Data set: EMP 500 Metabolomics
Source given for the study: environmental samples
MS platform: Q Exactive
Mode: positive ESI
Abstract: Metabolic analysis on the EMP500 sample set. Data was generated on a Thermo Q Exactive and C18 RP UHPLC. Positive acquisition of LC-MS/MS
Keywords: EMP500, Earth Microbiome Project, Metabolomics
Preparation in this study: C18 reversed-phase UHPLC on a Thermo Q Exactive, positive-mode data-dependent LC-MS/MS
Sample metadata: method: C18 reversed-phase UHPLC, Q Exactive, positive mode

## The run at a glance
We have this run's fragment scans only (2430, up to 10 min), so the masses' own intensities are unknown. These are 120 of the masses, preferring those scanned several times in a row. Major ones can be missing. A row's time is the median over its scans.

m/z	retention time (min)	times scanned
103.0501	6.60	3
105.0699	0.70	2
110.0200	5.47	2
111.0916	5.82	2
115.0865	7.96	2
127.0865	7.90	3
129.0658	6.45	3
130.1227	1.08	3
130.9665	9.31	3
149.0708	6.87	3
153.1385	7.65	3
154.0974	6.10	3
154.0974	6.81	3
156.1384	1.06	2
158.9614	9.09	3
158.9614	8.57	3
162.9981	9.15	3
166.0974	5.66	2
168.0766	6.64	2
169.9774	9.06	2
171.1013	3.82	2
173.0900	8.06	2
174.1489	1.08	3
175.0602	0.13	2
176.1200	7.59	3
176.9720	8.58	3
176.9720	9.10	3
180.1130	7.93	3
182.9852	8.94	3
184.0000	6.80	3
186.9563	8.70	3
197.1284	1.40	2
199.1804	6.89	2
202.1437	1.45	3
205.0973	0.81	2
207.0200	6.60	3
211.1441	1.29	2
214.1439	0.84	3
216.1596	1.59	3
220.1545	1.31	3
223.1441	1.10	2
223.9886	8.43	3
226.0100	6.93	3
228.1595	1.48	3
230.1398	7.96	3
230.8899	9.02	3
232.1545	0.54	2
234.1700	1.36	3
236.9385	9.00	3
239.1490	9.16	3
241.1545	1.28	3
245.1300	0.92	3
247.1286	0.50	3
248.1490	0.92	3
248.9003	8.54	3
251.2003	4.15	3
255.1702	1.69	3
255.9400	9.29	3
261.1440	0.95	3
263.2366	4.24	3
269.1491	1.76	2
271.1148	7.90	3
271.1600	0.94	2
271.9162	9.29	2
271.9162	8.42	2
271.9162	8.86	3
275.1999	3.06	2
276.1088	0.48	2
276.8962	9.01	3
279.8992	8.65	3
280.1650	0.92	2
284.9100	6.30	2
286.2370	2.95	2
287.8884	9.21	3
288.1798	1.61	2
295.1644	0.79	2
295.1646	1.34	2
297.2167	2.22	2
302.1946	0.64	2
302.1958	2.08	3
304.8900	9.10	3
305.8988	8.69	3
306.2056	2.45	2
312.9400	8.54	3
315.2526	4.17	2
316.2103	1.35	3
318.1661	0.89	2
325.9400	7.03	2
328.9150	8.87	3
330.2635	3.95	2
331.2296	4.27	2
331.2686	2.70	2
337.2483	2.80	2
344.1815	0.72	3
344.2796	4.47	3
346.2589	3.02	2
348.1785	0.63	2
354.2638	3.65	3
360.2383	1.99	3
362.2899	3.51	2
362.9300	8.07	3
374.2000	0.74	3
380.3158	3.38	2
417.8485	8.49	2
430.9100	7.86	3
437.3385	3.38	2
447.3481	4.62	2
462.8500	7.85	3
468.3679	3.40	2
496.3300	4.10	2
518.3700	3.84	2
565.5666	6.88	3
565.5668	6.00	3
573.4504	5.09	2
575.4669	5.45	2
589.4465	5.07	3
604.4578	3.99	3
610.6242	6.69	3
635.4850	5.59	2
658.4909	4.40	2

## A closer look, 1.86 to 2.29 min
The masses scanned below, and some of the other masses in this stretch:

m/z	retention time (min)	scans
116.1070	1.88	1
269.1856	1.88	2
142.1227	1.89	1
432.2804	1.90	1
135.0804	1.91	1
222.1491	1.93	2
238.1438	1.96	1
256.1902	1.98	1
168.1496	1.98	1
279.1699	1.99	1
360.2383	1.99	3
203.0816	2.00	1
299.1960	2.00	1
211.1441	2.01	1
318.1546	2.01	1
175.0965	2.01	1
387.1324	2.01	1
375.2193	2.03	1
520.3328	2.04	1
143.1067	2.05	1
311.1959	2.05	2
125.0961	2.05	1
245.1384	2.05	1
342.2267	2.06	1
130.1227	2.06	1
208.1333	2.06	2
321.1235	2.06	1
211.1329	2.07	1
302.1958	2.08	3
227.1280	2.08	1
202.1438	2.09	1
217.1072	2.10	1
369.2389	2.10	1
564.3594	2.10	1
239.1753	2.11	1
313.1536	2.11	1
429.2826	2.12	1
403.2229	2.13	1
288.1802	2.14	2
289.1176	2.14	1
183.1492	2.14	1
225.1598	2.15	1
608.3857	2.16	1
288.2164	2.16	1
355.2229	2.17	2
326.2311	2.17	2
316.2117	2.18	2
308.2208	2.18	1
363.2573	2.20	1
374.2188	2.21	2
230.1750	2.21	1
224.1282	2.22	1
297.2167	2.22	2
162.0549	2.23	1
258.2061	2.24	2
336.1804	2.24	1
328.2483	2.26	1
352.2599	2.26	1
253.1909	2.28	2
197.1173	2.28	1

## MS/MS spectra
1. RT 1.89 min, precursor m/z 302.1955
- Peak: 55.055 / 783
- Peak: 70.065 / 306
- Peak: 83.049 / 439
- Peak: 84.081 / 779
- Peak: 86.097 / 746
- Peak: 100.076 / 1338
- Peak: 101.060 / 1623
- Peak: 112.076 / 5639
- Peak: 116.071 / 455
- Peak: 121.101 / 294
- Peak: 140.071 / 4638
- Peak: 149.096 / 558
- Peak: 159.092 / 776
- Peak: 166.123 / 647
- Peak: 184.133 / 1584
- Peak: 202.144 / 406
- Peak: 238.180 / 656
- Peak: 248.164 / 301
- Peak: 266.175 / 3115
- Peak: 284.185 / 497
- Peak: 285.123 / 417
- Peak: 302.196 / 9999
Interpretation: C15H28NO5+; most likely C15H27NO5 as [M+H]+. No structure assigned. Estimated probability 0.90.
Fragment ions:
  302.196: C15H28NO5+ (precursor)
  284.185: C15H26NO4+
  266.175: C15H24NO3+
  248.164: C15H22NO2+
  238.180: C14H24NO2+
  202.144: C10H20NO3+
  184.133: C10H18NO2+
  166.123: C10H16NO+
  149.096: C10H13O+
  140.071: C7H10NO2+
  116.071: C5H10NO2+
  112.076: C6H10NO+
  101.060: C5H9O2+
  100.076: C5H10NO+
  86.097: C5H12N+
  84.081: C5H10N+
  83.049: C5H7O+
  70.065: C4H8N+
  55.055: C4H7+

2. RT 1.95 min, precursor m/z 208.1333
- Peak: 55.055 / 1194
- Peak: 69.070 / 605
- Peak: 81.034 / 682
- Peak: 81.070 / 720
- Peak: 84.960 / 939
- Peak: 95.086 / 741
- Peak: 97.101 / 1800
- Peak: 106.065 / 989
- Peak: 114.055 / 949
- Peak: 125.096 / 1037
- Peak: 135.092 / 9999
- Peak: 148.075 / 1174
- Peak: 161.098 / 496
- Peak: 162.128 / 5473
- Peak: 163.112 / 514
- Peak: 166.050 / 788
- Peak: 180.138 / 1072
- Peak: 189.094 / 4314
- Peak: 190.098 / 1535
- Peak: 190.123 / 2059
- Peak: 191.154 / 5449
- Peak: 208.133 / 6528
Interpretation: The ion is C12H18NO2+.

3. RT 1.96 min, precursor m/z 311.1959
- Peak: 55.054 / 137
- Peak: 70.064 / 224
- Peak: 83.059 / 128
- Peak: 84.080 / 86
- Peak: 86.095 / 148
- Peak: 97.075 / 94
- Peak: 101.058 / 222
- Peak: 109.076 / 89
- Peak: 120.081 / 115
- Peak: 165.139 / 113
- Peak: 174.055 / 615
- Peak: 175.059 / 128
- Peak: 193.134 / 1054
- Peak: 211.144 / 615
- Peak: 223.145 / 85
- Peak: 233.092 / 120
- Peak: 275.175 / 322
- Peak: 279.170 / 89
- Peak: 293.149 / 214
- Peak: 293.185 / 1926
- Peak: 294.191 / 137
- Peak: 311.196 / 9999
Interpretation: C16H27N2O4+; most likely C16H26N2O4 as [M+H]+. No structure assigned. Estimated probability 0.79.
Fragment ions:
  311.196: C16H27N2O4+ (precursor)
  293.185: C16H25N2O3+
  279.170: C15H23N2O3+
  275.175: C16H23N2O2+
  223.145: C12H19N2O2+
  211.144: C11H19N2O2+
  193.134: C11H17N2O+
  165.139: C10H17N2+
  120.081: C8H10N+
  109.076: C6H9N2+
  70.064: C4H8N+
  55.054: C4H7+

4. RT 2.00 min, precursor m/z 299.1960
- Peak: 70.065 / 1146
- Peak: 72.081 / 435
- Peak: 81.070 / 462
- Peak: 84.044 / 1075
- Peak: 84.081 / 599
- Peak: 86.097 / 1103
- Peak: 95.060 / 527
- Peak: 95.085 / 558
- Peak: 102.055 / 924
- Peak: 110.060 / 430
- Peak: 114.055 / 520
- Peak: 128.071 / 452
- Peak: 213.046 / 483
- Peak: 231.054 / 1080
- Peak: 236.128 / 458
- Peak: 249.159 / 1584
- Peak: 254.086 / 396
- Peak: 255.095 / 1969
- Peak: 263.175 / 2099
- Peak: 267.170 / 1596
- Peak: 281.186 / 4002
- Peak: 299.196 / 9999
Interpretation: Tentative composition C15H27N2O4+. Estimated probability 0.78.
Fragment ions:
  299.196: C15H27N2O4+ (precursor)
  281.186: C15H25N2O3+
  267.170: C14H23N2O3+
  263.175: C15H23N2O2+
  249.159: C14H21N2O2+
  236.128: C13H18NO3+
  128.071: C6H10NO2+
  114.055: C5H8NO2+
  110.060: C6H8NO+
  102.055: C4H8NO2+
  95.085: C7H11+
  95.060: C5H7N2+
  86.097: C5H12N+
  84.081: C5H10N+
  84.044: C4H6NO+
  81.070: C6H9+
  72.081: C4H10N+
  70.065: C4H8N+

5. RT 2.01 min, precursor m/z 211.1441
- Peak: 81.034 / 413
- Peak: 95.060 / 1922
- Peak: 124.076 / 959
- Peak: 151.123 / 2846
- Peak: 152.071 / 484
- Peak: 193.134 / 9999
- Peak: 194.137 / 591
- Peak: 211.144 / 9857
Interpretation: The ion is C11H19N2O2+. Estimated probability 0.99.
Fragment ions:
  211.144: C11H19N2O2+ (precursor)
  193.134: C11H17N2O+
  152.071: C8H10NO2+
  151.123: C9H15N2+
  124.076: C7H10NO+
  95.060: C5H7N2+
  81.034: C5H5O+

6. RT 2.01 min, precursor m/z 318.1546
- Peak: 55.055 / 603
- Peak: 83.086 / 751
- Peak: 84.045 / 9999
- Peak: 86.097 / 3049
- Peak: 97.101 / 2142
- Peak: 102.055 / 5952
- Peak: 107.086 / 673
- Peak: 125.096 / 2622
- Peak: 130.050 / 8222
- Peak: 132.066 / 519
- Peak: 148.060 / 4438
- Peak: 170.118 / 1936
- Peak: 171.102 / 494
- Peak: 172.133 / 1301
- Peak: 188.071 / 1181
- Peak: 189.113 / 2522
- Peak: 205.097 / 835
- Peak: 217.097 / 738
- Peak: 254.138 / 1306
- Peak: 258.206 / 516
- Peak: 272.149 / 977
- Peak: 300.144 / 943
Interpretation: C14H24NO7+; most likely C14H23NO7 as [M+H]+. No structure assigned. Estimated probability 0.98. Class: Carboxylic acids and derivatives.
Ranked candidates for C14H23NO7 [M+H]+:
  22% O=C(O)CCCCCCCC(=O)NC(CCC(=O)O)C(=O)O (in silico)
  78% something else
Fragment ions:
  300.144: C14H22NO6+
  272.149: C13H22NO5+
  254.138: C13H20NO4+
  189.113: C9H17O4+
  188.071: C11H10NO2+
  172.133: C9H18NO2+
  171.102: C9H15O3+
  170.118: C9H16NO2+
  148.060: C5H10NO4+
  132.066: C5H10NO3+
  130.050: C5H8NO3+
  125.096: C8H13O+
  107.086: C8H11+
  102.055: C4H8NO2+
  97.101: C7H13+
  86.097: C5H12N+
  84.045: C4H6NO+
  83.086: C6H11+
  55.055: C4H7+

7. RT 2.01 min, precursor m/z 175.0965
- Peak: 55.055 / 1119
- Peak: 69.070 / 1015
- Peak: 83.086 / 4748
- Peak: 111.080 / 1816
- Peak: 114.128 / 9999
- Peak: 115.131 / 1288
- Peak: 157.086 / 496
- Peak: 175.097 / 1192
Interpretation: C8H15O4+; most likely C8H14O4 as [M+H]+. No structure assigned. Much of the strong signal is not assigned to this ion.

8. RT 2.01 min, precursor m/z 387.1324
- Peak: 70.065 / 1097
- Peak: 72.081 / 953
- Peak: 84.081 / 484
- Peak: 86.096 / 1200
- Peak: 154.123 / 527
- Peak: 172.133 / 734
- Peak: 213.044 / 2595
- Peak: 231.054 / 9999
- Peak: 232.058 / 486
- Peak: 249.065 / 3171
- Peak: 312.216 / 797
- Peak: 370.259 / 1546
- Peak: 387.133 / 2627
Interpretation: Small ions: 86.096 C5H12N+, 72.081 C4H10N+, 70.065 C4H8N+. No confident formula. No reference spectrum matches.

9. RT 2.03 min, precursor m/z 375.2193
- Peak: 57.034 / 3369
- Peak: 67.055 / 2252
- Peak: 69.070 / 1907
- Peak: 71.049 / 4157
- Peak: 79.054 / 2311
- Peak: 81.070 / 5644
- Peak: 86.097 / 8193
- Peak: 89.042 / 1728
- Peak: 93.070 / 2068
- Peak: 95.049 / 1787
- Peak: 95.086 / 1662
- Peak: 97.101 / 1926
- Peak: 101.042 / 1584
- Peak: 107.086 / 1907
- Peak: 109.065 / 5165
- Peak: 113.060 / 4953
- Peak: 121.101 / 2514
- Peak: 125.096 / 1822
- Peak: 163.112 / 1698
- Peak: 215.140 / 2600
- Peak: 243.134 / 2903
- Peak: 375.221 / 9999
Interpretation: Small ions: 107.086 C8H11+, 97.101 C7H13+, 95.086 C7H11+, 93.070 C7H9+, 86.097 C5H12N+, 81.070 C6H9+, 79.054 C6H7+, 71.049 C4H7O+, 69.070 C5H9+, 67.055 C5H7+, 57.034 C3H5O+. Commonly read as 86.097 (leucine or isoleucine immonium), though other structures fit. No confident formula. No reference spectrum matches.

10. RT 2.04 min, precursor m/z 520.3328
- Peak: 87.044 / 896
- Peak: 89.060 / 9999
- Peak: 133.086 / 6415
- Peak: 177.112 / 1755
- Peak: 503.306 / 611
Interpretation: Putatively undecaethylene glycol (C22H46O12, [M+NH4]+): OCCOCCOCCOCCOCCOCCOCCOCCOCCOCCOCCO.
Fragment ions:
  503.306: C22H47O12+
  177.112: C8H17O4+ from *CCOCCOCCOCCO
  133.086: C6H13O3+ from *CCOCCOCCO
  89.060: C4H9O2+ from *CCOCCO
  87.044: C4H7O2+

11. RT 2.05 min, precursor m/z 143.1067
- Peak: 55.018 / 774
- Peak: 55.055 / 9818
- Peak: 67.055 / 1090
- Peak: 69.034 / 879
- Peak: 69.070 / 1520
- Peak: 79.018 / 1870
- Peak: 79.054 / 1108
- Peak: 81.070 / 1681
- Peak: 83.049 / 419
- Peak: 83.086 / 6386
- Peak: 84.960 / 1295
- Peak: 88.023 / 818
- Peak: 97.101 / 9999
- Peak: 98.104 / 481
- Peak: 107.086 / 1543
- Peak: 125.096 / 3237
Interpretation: C8H15O2+; most likely C8H14O2 as [M+H]+. No structure assigned. Estimated probability 0.95.
Ranked candidates for C8H14O2 [M+H]+:
  26% CCCC1CCCC(=O)O1
  13% gamma-Octanolactone, CCCCC1CCC(=O)O1
  3% 6,6-dimethyloxepan-2-one, CC1(C)CCCC(=O)OC1
  58% something else
Fragment ions:
  125.096: C8H13O+
  107.086: C8H11+
  97.101: C7H13+
  83.086: C6H11+
  83.049: C5H7O+
  81.070: C6H9+
  79.054: C6H7+
  69.070: C5H9+
  69.034: C4H5O+
  67.055: C5H7+
  55.055: C4H7+
  55.018: C3H3O+

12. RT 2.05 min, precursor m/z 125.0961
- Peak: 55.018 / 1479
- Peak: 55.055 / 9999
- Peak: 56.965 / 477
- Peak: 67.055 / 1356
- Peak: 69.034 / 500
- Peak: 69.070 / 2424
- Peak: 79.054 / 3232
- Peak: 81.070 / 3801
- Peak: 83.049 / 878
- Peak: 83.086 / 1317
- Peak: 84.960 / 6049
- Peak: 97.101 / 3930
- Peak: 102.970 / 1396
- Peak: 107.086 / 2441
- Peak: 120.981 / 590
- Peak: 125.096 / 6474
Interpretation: Comes out with scan 11, and together they fit one molecule, C8H14O2, as [M+H]+ there and [M+H-H2O]+ here. So this ion is probably C8H13O+.
Fragment ions:
  125.096: C8H13O+ (precursor)
  107.086: C8H11+
  97.101: C7H13+
  83.086: C6H11+
  83.049: C5H7O+
  81.070: C6H9+
  79.054: C6H7+
  69.070: C5H9+
  69.034: C4H5O+
  67.055: C5H7+
  55.055: C4H7+
  55.018: C3H3O+

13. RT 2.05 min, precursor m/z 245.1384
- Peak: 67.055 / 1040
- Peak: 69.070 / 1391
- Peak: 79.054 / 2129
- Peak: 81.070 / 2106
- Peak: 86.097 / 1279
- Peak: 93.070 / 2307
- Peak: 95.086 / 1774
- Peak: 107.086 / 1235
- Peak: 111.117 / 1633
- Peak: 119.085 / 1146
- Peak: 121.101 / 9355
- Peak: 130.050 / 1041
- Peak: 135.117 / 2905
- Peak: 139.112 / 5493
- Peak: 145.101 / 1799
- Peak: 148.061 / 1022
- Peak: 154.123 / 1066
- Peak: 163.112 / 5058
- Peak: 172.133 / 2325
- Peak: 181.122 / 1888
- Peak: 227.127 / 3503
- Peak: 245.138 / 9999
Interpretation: Formula C12H20O5 ([M+H]+), rings plus double bonds: 3. No structure assigned.
Fragment ions:
  245.138: C12H21O5+ (precursor)
  227.127: C12H19O4+
  181.122: C11H17O2+
  163.112: C11H15O+
  145.101: C11H13+
  139.112: C9H15O+
  135.117: C10H15+
  119.085: C9H11+
  111.117: C8H15+
  107.086: C8H11+
  95.086: C7H11+
  93.070: C7H9+
  81.070: C6H9+
  79.054: C6H7+
  69.070: C5H9+
  67.055: C5H7+

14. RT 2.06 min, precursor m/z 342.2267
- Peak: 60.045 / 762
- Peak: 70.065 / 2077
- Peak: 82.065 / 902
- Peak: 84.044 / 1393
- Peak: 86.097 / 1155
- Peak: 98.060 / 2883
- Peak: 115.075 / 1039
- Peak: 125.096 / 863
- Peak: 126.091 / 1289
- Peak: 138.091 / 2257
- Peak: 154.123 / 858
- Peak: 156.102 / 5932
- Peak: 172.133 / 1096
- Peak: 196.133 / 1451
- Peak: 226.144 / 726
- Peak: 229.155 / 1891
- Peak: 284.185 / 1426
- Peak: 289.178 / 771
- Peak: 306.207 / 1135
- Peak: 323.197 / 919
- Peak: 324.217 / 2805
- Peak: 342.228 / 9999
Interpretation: Tentative composition C18H32NO5+. Estimated probability 0.83.
Fragment ions:
  342.228: C18H32NO5+ (precursor)
  324.217: C18H30NO4+
  306.207: C18H28NO3+
  289.178: C18H25O3+
  284.185: C15H26NO4+
  226.144: C12H20NO3+
  196.133: C11H18NO2+
  172.133: C9H18NO2+
  156.102: C8H14NO2+
  154.123: C9H16NO+
  138.091: C8H12NO+
  126.091: C7H12NO+
  125.096: C8H13O+
  115.075: C6H11O2+
  98.060: C5H8NO+
  86.097: C5H12N+
  84.044: C4H6NO+
  82.065: C5H8N+
  70.065: C4H8N+
  60.045: C2H6NO+

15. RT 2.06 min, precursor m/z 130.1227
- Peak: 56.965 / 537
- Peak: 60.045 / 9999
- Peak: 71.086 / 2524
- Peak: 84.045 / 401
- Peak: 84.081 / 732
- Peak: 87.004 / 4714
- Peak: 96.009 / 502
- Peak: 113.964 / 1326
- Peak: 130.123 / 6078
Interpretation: Tentative composition C7H16NO+. Estimated probability 0.69.
Ranked candidates for C7H15NO [M+H]+:
  15% N-pentylacetamide, CCCCCNC(C)=O
  3% N-(3-Methylbutyl)acetamide, CC(=O)NCCC(C)C
  82% something else
Fragment ions:
  130.123: C7H16NO+ (precursor)
  84.081: C5H10N+
  71.086: C5H11+
  60.045: C2H6NO+

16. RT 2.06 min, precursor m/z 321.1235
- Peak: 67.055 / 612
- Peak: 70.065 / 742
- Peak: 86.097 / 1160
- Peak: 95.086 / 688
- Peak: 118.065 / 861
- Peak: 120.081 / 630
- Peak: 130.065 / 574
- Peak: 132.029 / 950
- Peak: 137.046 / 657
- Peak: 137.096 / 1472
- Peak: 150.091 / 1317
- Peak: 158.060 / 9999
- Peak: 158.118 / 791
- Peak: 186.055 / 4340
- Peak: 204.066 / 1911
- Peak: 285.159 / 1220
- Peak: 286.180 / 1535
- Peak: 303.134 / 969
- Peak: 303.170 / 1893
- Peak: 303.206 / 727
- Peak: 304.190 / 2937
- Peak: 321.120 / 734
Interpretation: Tentative composition C19H17N2O3+. Estimated probability 0.57.
Fragment ions:
  321.120: C19H17N2O3+ (precursor)
  204.066: C11H10NO3+
  186.055: C11H8NO2+
  158.060: C10H8NO+
  150.091: C9H12NO+
  130.065: C9H8N+
  120.081: C8H10N+
  118.065: C8H8N+
  95.086: C7H11+
  70.065: C4H8N+
  67.055: C5H7+

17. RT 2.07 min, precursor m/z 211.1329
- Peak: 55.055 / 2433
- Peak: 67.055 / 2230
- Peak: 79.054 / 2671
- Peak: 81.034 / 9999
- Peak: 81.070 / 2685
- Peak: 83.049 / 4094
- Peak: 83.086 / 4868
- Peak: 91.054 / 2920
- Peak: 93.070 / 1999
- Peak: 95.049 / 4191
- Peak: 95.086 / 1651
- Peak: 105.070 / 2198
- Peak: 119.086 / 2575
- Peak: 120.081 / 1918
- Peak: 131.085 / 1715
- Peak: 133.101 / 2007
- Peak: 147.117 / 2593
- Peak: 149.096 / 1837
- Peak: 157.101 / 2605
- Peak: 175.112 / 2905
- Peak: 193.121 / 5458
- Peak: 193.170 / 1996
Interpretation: Precursor loses 2 H2O to 175.112, 3 H2O to 157.101, CH2O2 + H2O to 147.117. Small ions: 147.117 C11H15+, 133.101 C10H13+, 119.086 C9H11+, 105.070 C8H9+, 95.086 C7H11+, 93.070 C7H9+, 91.054 C7H7+, 83.086 C6H11+, 83.049 C5H7O+, 81.070 C6H9+, 81.034 C5H5O+, 79.054 C6H7+, 67.055 C5H7+, 55.055 C4H7+. Commonly read as 91.054 (benzyl or tropylium), though other structures fit. No confident formula. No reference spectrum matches.

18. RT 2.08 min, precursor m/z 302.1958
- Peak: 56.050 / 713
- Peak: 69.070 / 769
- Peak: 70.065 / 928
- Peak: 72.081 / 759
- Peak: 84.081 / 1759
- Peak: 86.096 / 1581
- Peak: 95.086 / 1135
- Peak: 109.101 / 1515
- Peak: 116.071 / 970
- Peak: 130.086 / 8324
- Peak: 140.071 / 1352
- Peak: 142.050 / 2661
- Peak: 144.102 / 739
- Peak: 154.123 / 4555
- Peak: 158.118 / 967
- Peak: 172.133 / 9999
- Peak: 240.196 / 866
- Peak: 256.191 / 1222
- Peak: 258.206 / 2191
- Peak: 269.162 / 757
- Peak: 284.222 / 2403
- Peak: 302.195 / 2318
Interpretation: C15H28NO5+; most likely C15H27NO5 as [M+H]+. No structure assigned. Estimated probability 0.92.
Fragment ions:
  302.195: C15H28NO5+ (precursor)
  258.206: C14H28NO3+
  256.191: C14H26NO3+
  240.196: C14H26NO2+
  172.133: C9H18NO2+
  158.118: C8H16NO2+
  154.123: C9H16NO+
  144.102: C7H14NO2+
  142.050: C6H8NO3+
  140.071: C7H10NO2+
  130.086: C6H12NO2+
  116.071: C5H10NO2+
  109.101: C8H13+
  95.086: C7H11+
  86.096: C5H12N+
  84.081: C5H10N+
  72.081: C4H10N+
  70.065: C4H8N+
  69.070: C5H9+
  56.050: C3H6N+

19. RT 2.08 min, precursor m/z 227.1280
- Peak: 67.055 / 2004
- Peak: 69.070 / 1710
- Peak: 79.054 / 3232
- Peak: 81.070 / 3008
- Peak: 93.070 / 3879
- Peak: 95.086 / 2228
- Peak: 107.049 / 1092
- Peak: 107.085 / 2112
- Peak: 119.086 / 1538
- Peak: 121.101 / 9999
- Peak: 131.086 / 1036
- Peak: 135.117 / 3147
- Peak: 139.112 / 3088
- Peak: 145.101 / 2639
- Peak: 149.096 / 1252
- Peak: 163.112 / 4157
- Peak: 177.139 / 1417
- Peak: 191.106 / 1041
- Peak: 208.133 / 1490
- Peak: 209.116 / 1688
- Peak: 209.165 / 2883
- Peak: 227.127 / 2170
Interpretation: Elutes with scan 13, and together they fit one molecule, C12H20O5, as [M+H]+ there and [M+H-H2O]+ here. That would make the ion C12H19O4+.
Fragment ions:
  227.127: C12H19O4+ (precursor)
  191.106: C12H15O2+
  163.112: C11H15O+
  149.096: C10H13O+
  145.101: C11H13+
  139.112: C9H15O+
  135.117: C10H15+
  131.086: C10H11+
  119.086: C9H11+
  107.085: C8H11+
  107.049: C7H7O+
  95.086: C7H11+
  93.070: C7H9+
  81.070: C6H9+
  79.054: C6H7+
  69.070: C5H9+
  67.055: C5H7+

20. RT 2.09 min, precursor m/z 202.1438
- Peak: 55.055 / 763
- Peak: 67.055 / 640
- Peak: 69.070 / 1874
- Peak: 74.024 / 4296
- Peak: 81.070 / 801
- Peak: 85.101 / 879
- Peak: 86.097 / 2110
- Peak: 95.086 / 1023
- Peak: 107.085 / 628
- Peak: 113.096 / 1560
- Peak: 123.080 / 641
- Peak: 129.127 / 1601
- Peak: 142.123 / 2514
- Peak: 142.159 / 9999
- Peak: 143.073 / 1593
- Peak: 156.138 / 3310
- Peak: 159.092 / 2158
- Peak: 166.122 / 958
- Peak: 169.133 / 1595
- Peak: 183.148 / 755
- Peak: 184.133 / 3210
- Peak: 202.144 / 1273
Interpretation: Tentatively 2-amino-4-oxodecanoic acid, CCCCCCC(=O)CC(N)C(=O)O (C10H19NO3, [M+H]+). Estimated probability 0.65.
Ranked candidates for C10H19NO3 [M+H]+:
  65% 2-amino-4-oxodecanoic acid, CCCCCCC(=O)CC(N)C(=O)O
  35% something else
Fragment ions:
  202.144: C10H20NO3+ (precursor)
  184.133: C10H18NO2+
  166.122: C10H16NO+
  156.138: C9H18NO+
  142.123: C8H16NO+
  129.127: C8H17O+
  123.080: C8H11O+
  113.096: C7H13O+
  107.085: C8H11+
  95.086: C7H11+
  86.097: C5H12N+
  85.101: C6H13+
  81.070: C6H9+
  74.024: C2H4NO2+
  69.070: C5H9+
  67.055: C5H7+
  55.055: C4H7+

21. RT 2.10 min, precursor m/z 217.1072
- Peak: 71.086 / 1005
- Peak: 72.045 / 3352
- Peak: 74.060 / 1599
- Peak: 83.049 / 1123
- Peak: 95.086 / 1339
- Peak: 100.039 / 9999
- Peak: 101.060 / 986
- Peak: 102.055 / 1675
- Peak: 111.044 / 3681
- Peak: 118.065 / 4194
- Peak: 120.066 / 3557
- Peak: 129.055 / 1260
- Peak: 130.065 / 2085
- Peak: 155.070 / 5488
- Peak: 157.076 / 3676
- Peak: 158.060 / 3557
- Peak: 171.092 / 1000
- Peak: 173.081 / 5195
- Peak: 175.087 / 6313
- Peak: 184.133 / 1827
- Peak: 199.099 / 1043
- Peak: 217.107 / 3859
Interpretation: The ion is C10H17O5+. This scan alone may not settle the call. Much of the strong signal is not assigned to this ion.

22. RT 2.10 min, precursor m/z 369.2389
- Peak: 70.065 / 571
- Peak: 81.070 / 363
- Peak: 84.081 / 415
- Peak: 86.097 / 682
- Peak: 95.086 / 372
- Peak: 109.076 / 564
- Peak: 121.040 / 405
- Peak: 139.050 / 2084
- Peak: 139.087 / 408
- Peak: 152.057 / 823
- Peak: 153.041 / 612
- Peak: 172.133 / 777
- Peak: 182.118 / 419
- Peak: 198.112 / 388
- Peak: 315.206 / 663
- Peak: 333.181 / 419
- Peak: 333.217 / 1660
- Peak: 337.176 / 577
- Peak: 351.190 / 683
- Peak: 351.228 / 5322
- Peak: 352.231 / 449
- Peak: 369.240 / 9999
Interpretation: Likely O=C(O)CCCCCCC1C(=O)NC(=O)N1CCC(O)C1CCCCC1 (C19H32N2O5, [M+H]+). Estimated probability 0.78.
Ranked candidates for C19H32N2O5 [M+H]+:
  78% O=C(O)CCCCCCC1C(=O)NC(=O)N1CCC(O)C1CCCCC1
  22% something else
Fragment ions:
  369.240: C19H33N2O5+ (precursor)
  351.228: C19H31N2O4+
  333.217: C19H29N2O3+
  315.206: C19H27N2O2+
  198.112: C10H16NO3+
  182.118: C10H16NO2+
  172.133: C9H18NO2+
  139.087: C7H11N2O+
  139.050: C6H7N2O2+
  121.040: C6H5N2O+
  109.076: C6H9N2+
  95.086: C7H11+
  86.097: C5H12N+
  84.081: C5H10N+
  81.070: C6H9+
  70.065: C4H8N+

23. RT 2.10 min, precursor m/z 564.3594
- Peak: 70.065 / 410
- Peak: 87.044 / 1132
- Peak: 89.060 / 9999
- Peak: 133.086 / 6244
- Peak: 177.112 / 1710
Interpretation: [M+NH4]+ of C24H50O13. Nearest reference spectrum dodecaethylene glycol, OCCOCCOCCOCCOCCOCCOCCOCCOCCOCCOCCOCCO; the fit is partial, so an isomer is as likely. Class: Organic oxygen compounds > Organooxygen compounds.
Fragment ions:
  177.112: C8H17O4+
  133.086: C6H13O3+
  89.060: C4H9O2+
  87.044: C4H7O2+

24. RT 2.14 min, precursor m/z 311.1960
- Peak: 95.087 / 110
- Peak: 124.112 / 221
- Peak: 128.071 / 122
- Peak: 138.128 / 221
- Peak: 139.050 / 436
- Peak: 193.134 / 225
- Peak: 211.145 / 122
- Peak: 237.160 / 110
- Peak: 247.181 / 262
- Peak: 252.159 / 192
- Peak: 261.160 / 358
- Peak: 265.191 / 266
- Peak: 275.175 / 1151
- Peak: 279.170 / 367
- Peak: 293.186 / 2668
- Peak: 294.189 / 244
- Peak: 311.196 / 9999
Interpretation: C16H27N2O4+; most likely C16H26N2O4 as [M+H]+. No structure assigned. Estimated probability 0.72.
Fragment ions:
  311.196: C16H27N2O4+ (precursor)
  293.186: C16H25N2O3+
  279.170: C15H23N2O3+
  275.175: C16H23N2O2+
  265.191: C15H25N2O2+
  261.160: C15H21N2O2+
  252.159: C14H22NO3+
  247.181: C15H23N2O+
  237.160: C13H21N2O2+
  211.145: C11H19N2O2+
  193.134: C11H17N2O+
  139.050: C6H7N2O2+
  138.128: C9H16N+
  128.071: C6H10NO2+
  124.112: C8H14N+

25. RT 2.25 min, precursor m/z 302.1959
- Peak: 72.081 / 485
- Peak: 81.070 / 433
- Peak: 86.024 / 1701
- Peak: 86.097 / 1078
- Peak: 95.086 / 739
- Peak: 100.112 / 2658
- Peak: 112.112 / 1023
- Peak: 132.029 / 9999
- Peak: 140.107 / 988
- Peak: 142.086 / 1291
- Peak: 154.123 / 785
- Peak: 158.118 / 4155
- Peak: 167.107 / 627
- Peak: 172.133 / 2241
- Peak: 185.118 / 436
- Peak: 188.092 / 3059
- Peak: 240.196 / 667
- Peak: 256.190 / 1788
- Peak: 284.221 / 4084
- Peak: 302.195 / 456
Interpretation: C15H28NO5+; most likely C15H27NO5 as [M+H]+. No structure assigned. Estimated probability 0.92.
Ranked candidates for C15H27NO5 [M+H]+:
  13% CCCCCC(=O)CC(NC(CC(C)C)C(=O)O)C(=O)O (in silico)
  87% something else
Fragment ions:
  302.195: C15H28NO5+ (precursor)
  256.190: C14H26NO3+
  240.196: C14H26NO2+
  188.092: C8H14NO4+
  185.118: C10H17O3+
  172.133: C9H18NO2+
  167.107: C10H15O2+
  158.118: C8H16NO2+
  154.123: C9H16NO+
  142.086: C7H12NO2+
  140.107: C8H14NO+
  132.029: C4H6NO4+
  112.112: C7H14N+
  100.112: C6H14N+
  95.086: C7H11+
  86.097: C5H12N+
  86.024: C3H4NO2+
  81.070: C6H9+
  72.081: C4H10N+

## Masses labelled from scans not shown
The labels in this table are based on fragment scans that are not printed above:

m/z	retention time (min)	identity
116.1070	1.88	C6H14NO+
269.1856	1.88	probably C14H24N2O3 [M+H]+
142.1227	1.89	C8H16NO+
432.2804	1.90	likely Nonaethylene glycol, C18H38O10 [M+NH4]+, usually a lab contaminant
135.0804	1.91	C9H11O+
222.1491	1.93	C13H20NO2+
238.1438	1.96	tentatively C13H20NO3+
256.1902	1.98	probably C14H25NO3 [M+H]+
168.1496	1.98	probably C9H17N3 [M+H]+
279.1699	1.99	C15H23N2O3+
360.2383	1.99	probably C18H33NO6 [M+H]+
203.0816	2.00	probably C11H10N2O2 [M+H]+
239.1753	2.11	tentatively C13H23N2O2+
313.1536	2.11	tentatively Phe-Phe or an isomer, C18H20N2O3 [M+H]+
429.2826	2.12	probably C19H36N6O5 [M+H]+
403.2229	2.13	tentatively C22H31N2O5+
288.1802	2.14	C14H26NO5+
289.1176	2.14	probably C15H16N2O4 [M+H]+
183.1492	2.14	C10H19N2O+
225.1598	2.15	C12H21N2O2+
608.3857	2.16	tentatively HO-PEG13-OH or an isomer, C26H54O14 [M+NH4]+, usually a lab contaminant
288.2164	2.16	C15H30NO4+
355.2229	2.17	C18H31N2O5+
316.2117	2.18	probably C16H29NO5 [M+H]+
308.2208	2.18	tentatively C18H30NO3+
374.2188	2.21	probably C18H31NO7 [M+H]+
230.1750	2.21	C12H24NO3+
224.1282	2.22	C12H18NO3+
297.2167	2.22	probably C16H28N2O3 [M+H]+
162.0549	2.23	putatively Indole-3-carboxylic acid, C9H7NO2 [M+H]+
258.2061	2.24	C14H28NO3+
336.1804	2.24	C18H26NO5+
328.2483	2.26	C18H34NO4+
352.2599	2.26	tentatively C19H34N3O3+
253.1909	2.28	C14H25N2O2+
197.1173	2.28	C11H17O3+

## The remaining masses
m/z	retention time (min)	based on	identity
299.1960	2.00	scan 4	tentatively C15H27N2O4+
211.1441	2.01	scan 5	C11H19N2O2+
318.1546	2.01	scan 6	probably C14H23NO7 [M+H]+
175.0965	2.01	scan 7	probably C8H14O4 [M+H]+ (the spectrum may be mixed)
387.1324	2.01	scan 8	no label
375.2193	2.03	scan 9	no label
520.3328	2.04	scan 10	putatively undecaethylene glycol, C22H46O12 [M+NH4]+, usually a lab contaminant
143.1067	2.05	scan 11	probably C8H14O2 [M+H]+
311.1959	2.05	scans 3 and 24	probably C16H26N2O4 [M+H]+
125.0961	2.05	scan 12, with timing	probably [M+H-H2O]+ of the molecule that gives 143.1067 (C8H14O2)
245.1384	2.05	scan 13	probably C12H20O5 [M+H]+
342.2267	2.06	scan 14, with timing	probably [M+H-H2O]+ of the molecule that gives 360.2383 (C18H33NO6)
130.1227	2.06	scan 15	tentatively C7H16NO+
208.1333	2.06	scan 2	probably C12H18NO2+
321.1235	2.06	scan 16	tentatively C19H17N2O3+
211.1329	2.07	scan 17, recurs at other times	no label (perhaps background, or a peak's tail)
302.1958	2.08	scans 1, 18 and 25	probably C15H27NO5 [M+H]+
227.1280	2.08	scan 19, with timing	probably [M+H-H2O]+ of the molecule that gives 245.1384 (C12H20O5)
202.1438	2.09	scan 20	tentatively 2-amino-4-oxodecanoic acid, C10H19NO3 [M+H]+
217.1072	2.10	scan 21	probably C10H17O5+ (the spectrum may be mixed)
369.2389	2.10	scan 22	likely O=C(O)CCCCCCC1C(=O)NC(=O)N1CCC(O)C1CCCCC1, C19H32N2O5 [M+H]+
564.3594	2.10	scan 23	tentatively dodecaethylene glycol or an isomer, C24H50O13 [M+NH4]+, usually a lab contaminant
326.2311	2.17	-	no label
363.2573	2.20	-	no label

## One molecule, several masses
- At 1.99 min, 2 masses probably come from one molecule, C18H33NO6: 360.2383 [M+H]+ and 342.2267 [M+H-H2O]+.
- At 2.05 min, 2 masses probably come from one molecule, C8H14O2: 143.1067 [M+H]+ and 125.0961 [M+H-H2O]+.
- At 2.05 min, 2 masses probably come from one molecule, C12H20O5: 245.1384 [M+H]+ and 227.1280 [M+H-H2O]+.